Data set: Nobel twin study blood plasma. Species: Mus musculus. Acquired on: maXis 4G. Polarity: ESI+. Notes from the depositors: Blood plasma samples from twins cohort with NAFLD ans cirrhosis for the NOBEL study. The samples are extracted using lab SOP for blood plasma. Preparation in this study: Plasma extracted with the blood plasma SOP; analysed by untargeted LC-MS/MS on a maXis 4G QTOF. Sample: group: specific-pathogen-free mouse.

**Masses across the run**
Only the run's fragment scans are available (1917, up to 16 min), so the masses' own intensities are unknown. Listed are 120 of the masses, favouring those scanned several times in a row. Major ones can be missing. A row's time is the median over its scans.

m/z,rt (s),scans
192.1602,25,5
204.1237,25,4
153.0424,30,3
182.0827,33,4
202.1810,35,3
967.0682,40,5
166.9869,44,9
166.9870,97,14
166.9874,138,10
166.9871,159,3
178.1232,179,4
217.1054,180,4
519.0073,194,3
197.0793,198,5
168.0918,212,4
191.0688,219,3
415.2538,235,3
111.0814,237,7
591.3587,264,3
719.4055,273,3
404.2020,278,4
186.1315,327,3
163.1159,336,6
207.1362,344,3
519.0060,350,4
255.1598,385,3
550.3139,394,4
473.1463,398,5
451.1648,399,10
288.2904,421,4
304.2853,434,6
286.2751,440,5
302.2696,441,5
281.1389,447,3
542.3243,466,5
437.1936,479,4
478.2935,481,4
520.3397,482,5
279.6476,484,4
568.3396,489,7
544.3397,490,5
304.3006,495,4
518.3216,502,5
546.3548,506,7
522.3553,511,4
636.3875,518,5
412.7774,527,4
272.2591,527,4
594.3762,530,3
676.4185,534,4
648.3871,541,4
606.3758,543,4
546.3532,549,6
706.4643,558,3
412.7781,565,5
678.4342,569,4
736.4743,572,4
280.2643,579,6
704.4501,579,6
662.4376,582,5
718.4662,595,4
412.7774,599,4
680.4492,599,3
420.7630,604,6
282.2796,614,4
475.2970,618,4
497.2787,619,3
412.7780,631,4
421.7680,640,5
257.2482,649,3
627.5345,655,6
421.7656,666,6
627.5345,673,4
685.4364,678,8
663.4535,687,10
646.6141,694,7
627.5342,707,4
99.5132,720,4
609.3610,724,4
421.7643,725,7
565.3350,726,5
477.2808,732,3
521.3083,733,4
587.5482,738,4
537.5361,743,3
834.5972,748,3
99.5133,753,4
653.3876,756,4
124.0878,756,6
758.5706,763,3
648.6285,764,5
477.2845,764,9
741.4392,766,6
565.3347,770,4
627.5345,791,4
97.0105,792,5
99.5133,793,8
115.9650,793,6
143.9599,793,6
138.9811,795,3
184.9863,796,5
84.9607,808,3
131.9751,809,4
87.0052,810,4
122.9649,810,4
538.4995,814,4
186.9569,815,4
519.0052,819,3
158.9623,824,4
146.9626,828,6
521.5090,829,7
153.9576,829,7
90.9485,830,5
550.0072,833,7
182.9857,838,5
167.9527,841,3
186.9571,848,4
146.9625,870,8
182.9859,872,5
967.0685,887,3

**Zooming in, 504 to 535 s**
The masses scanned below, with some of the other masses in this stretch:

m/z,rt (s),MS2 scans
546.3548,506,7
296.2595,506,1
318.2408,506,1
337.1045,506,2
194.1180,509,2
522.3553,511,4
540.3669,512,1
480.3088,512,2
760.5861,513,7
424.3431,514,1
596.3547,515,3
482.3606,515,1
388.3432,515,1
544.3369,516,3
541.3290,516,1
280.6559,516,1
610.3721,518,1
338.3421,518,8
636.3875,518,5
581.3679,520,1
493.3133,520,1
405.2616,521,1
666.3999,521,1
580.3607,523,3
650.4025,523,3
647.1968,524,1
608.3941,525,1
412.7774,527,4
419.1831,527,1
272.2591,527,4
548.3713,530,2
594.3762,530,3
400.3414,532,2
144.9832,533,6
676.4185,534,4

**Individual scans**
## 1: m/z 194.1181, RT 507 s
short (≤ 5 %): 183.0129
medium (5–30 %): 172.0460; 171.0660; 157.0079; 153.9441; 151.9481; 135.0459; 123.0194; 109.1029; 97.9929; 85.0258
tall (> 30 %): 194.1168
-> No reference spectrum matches. Formula: undetermined. Mass differences fit C3H9N to 135.0459.

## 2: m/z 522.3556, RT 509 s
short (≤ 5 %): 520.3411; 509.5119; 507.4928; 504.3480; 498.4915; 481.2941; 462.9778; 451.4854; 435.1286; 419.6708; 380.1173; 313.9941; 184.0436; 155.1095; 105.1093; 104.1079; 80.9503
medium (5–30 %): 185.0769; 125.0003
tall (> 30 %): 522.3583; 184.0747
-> Composition C26H53NO7P+; not identified further. A better scan would help confirm this. Estimated probability 0.97.
Peak formulas, by exact mass: 125.0003 C2H6O4P+ | 184.0747 C5H15NO4P+ | 522.3583 C26H53NO7P+ (precursor)

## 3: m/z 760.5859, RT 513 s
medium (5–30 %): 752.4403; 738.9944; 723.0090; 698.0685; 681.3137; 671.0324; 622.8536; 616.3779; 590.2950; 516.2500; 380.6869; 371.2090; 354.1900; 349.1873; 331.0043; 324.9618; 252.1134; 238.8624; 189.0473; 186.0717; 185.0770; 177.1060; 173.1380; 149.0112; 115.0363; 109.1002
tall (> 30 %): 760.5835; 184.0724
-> Composition C42H83NO8P+; not identified further.

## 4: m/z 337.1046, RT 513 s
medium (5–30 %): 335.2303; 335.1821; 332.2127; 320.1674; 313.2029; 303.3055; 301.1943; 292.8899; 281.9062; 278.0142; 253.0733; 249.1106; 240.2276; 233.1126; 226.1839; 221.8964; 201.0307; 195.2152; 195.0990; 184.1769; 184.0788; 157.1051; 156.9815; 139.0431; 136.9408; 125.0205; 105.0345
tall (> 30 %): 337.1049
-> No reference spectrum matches. Formula: undetermined.

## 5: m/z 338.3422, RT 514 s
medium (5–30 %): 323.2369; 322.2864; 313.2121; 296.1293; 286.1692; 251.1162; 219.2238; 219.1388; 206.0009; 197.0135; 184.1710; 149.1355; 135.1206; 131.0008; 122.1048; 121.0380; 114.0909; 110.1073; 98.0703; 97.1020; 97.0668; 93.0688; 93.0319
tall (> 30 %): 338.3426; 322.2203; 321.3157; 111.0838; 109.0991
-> Ion formula probably C22H44NO+. Some main peaks are unassigned, so the spectrum may be mixed.

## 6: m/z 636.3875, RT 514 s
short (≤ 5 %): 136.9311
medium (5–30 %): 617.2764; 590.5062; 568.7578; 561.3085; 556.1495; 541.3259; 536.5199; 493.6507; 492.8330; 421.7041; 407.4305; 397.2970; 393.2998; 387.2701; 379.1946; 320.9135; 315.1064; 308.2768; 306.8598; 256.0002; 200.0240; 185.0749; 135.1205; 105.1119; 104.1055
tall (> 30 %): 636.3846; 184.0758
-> Ion formula probably C31H59NO10P+. Estimated probability 0.74.
Peak formulas, by exact mass: 184.0758 C12H10NO+ | 387.2701 C21H40O4P+ | 397.2970 C23H41O5+ | 636.3846 C31H59NO10P+ (precursor)

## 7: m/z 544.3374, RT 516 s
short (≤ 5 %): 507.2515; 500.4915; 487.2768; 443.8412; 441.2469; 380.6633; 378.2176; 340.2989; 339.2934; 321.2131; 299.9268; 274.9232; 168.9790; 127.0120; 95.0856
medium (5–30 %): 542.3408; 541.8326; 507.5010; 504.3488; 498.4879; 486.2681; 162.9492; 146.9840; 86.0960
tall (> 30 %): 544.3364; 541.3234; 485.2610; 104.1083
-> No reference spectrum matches. Formula: undetermined. By mass alone: 104.1083 C5H14NO+, 95.0856 C7H11+. Possible markers: 104.1083 (choline).

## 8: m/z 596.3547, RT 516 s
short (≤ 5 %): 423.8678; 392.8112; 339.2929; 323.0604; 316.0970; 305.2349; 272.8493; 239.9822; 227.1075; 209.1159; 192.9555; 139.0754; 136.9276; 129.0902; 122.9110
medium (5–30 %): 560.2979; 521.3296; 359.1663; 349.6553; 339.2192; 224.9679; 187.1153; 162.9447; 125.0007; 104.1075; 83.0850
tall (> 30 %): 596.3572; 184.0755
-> Ion formula probably C28H55NO10P+.

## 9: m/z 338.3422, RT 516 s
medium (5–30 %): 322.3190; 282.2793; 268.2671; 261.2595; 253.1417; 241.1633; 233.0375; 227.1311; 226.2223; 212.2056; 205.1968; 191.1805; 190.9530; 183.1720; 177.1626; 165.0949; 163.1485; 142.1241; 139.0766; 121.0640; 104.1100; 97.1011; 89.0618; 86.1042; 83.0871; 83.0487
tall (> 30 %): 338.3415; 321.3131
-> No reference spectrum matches. Formula: undetermined. By mass alone: 142.1241 C8H16NO+, 97.1011 C7H13+.

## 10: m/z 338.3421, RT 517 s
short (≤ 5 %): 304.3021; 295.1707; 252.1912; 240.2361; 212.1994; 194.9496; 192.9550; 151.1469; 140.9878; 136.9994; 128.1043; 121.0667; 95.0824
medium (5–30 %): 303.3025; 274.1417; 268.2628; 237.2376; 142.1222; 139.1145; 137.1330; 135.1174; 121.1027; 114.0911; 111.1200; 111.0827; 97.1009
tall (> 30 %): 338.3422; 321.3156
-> Likely the lipid FA 22:1 amide (C22H43NO, [M+H]+).

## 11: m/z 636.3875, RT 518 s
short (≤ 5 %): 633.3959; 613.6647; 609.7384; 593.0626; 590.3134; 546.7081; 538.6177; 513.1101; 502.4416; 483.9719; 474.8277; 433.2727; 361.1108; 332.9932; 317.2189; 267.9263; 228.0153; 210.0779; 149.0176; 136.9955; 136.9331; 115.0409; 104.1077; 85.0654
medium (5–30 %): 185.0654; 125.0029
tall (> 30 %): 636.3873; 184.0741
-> Ion formula probably C31H59NO10P+.
Peak formulas, by exact mass: 184.0741 C5H15NO4P+ | 636.3873 C31H59NO10P+ (precursor)

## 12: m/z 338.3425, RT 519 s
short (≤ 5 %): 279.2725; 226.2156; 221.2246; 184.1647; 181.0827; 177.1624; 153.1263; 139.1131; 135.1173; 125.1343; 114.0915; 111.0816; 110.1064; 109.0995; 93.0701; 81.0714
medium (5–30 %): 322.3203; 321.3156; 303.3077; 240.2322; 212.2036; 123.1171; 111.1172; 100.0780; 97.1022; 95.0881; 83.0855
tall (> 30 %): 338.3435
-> Likely the lipid FA 22:1 amide (C22H43NO, [M+H]+). Estimated probability 0.77.
Peak formulas, by exact mass: 83.0855 C6H11+ | 93.0701 C7H9+ | 97.1022 C7H13+ | 111.0816 C7H11O+ | 111.1172 C8H15+ | 114.0915 C6H12NO+ | 123.1171 C9H15+ | 135.1173 C10H15+ | 139.1131 C9H15O+ | 303.3077 C22H39+ | 321.3156 C22H41O+ | 338.3435 C22H44NO+ (precursor)

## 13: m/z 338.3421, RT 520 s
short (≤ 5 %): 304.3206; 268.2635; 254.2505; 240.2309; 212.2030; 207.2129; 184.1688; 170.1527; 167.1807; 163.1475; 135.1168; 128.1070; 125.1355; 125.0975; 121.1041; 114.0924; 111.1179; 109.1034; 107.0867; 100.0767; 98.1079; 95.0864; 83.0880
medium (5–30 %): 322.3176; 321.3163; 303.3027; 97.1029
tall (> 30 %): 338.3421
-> Likely the lipid FA 22:1 amide (C22H43NO, [M+H]+). Estimated probability 0.89.
Peak formulas, by exact mass: 95.0864 C7H11+ | 100.0767 C5H10NO+ | 107.0867 C8H11+ | 111.1179 C8H15+ | 114.0924 C6H12NO+ | 125.0975 C8H13O+ | 128.1070 C7H14NO+ | 135.1168 C10H15+ | 167.1807 C12H23+ | 207.2129 C15H27+ | 212.2030 C13H26NO+ | 254.2505 C16H32NO+ | 321.3163 C22H41O+ | 338.3421 C22H44NO+ (precursor)

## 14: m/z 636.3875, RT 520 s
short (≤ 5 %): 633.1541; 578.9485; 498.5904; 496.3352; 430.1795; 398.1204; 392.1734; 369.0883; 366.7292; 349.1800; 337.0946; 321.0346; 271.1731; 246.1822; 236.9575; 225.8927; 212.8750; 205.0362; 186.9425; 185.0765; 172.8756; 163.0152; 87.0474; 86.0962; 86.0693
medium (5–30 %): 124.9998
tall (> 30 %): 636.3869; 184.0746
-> Ion formula probably C31H59NO10P+.
Peak formulas, by exact mass: 86.0962 C5H12N+ | 124.9998 C2H6O4P+ | 184.0746 C5H15NO4P+ | 636.3869 C31H59NO10P+ (precursor)

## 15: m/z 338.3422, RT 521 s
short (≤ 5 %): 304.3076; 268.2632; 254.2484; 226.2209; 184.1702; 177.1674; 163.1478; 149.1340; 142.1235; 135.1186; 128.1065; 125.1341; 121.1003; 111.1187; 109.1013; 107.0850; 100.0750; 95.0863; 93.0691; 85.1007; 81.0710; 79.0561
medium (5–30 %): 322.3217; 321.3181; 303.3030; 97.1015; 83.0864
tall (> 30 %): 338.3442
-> Likely the lipid FA 22:1 amide (C22H43NO, [M+H]+). A better scan would help confirm this. Estimated probability 0.83.
Peak formulas, by exact mass: 81.0710 C6H9+ | 83.0864 C6H11+ | 85.1007 C6H13+ | 95.0863 C7H11+ | 97.1015 C7H13+ | 109.1013 C8H13+ | 125.1341 C9H17+ | 135.1186 C10H15+ | 142.1235 C8H16NO+ | 149.1340 C11H17+ | 184.1702 C11H22NO+ | 254.2484 C16H32NO+ | 321.3181 C22H41O+ | 338.3442 C22H44NO+ (precursor)

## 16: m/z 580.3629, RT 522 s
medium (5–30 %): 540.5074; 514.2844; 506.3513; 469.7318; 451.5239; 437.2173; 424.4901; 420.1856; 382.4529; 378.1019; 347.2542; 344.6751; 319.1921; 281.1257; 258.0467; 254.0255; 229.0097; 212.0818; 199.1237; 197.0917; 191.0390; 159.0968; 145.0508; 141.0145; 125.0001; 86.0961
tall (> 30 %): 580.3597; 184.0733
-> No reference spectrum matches. Formula: undetermined. By mass alone: 86.0961 C5H12N+.

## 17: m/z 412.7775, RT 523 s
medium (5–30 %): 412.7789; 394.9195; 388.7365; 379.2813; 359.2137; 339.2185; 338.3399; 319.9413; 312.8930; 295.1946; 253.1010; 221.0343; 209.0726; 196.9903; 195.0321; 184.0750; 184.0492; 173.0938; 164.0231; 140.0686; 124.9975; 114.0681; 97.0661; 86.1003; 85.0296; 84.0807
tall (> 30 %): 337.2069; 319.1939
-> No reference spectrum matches. Formula: undetermined. By mass alone: 97.0661 C6H9O+, 85.0296 C4H5O2+, 84.0807 C5H10N+.

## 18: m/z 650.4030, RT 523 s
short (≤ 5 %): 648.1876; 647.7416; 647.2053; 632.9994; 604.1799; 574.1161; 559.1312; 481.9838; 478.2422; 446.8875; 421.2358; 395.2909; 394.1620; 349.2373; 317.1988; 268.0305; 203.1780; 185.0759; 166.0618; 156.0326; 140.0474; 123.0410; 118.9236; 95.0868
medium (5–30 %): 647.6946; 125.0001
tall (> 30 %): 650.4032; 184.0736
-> C32H61NO10P+; most likely C32H60NO10P as [M+H]+. No structure assigned. Estimated probability 0.82. Likely class: Glycerophospholipids.
Peak formulas, by exact mass: 125.0001 C2H6O4P+ | 184.0736 C5H15NO4P+ | 650.4032 C32H61NO10P+ (precursor)

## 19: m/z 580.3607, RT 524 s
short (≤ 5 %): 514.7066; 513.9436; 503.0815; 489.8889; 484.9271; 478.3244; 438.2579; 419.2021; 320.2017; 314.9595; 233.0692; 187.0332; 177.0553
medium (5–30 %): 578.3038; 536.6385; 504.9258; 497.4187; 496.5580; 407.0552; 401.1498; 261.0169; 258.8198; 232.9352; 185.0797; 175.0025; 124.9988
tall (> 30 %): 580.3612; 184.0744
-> Ion formula probably C28H55NO9P+. Estimated probability 0.80. Likely class: Glycerophospholipids.
Peak formulas, by exact mass: 177.0553 C10H9O3+ | 184.0744 C5H15NO4P+ | 261.0169 C9H10O7P+ | 320.2017 C15H31NO4P+ | 580.3612 C28H55NO9P+ (precursor)

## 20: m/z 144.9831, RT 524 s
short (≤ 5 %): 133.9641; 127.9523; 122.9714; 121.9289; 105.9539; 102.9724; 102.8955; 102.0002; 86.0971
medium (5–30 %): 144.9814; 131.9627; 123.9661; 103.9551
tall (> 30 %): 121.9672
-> Likely inorganic or metal-containing ion. Estimated probability 0.80.

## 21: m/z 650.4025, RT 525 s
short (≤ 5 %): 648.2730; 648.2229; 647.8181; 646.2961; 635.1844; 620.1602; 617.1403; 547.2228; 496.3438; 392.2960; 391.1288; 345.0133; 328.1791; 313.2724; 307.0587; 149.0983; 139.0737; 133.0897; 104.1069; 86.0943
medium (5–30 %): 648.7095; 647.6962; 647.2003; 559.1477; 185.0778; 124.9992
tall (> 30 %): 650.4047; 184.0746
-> Ion formula probably C32H61NO10P+. Estimated probability 0.83. Likely class: Glycerophospholipids.
Peak formulas, by exact mass: 184.0746 C5H15NO4P+ | 650.4047 C32H61NO10P+ (precursor)

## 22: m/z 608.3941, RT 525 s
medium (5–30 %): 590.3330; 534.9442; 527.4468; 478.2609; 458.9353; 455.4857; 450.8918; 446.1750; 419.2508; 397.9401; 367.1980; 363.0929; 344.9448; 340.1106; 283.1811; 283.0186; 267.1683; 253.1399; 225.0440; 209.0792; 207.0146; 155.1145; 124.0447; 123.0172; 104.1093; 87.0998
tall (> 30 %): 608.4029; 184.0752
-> Composition C30H59NO9P+; not identified further. A better scan would help confirm this. Some main peaks are unassigned, so the spectrum may be mixed.

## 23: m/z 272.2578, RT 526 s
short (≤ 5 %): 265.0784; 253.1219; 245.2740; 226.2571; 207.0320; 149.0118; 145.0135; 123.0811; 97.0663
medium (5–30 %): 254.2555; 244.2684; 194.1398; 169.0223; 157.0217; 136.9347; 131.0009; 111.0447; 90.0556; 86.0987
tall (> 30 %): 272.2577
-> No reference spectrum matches. Formula: undetermined. By mass alone: 90.0556 C3H8NO2+.

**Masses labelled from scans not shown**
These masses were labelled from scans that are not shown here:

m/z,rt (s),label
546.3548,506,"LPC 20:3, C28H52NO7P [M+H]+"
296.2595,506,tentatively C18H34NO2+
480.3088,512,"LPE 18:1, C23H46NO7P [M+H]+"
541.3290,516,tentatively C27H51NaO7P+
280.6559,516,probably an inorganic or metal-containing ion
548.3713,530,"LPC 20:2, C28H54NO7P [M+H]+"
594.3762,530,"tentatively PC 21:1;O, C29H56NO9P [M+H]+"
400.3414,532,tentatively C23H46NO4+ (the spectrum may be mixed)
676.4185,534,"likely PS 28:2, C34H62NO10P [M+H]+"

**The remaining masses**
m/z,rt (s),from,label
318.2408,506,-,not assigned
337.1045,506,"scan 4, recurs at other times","not assigned (perhaps background, or a peak's tail)"
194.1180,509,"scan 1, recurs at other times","not assigned (perhaps background, or a peak's tail)"
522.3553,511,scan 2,probably C26H53NO7P+
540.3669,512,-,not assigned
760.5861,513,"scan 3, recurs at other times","probably C42H83NO8P+ (perhaps background, or a peak's tail)"
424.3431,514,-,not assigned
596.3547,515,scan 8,tentatively C28H55NO10P+
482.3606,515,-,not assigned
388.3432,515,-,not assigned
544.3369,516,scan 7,not assigned
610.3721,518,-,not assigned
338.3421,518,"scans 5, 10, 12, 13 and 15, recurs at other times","likely FA 22:1 amide, C22H43NO [M+H]+, usually a lab contaminant (perhaps background, or a peak's tail)"
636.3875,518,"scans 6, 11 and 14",tentatively C31H59NO10P+
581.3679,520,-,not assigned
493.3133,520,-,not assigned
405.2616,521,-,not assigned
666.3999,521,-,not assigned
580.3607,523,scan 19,tentatively C28H55NO9P+
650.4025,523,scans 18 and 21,probably C32H60NO10P [M+H]+
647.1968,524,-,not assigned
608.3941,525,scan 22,probably C30H59NO9P+ (the spectrum may be mixed)
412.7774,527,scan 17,not assigned
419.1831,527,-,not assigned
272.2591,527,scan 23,not assigned
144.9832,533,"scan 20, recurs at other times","probably an inorganic or metal-containing ion (perhaps background, or a peak's tail)"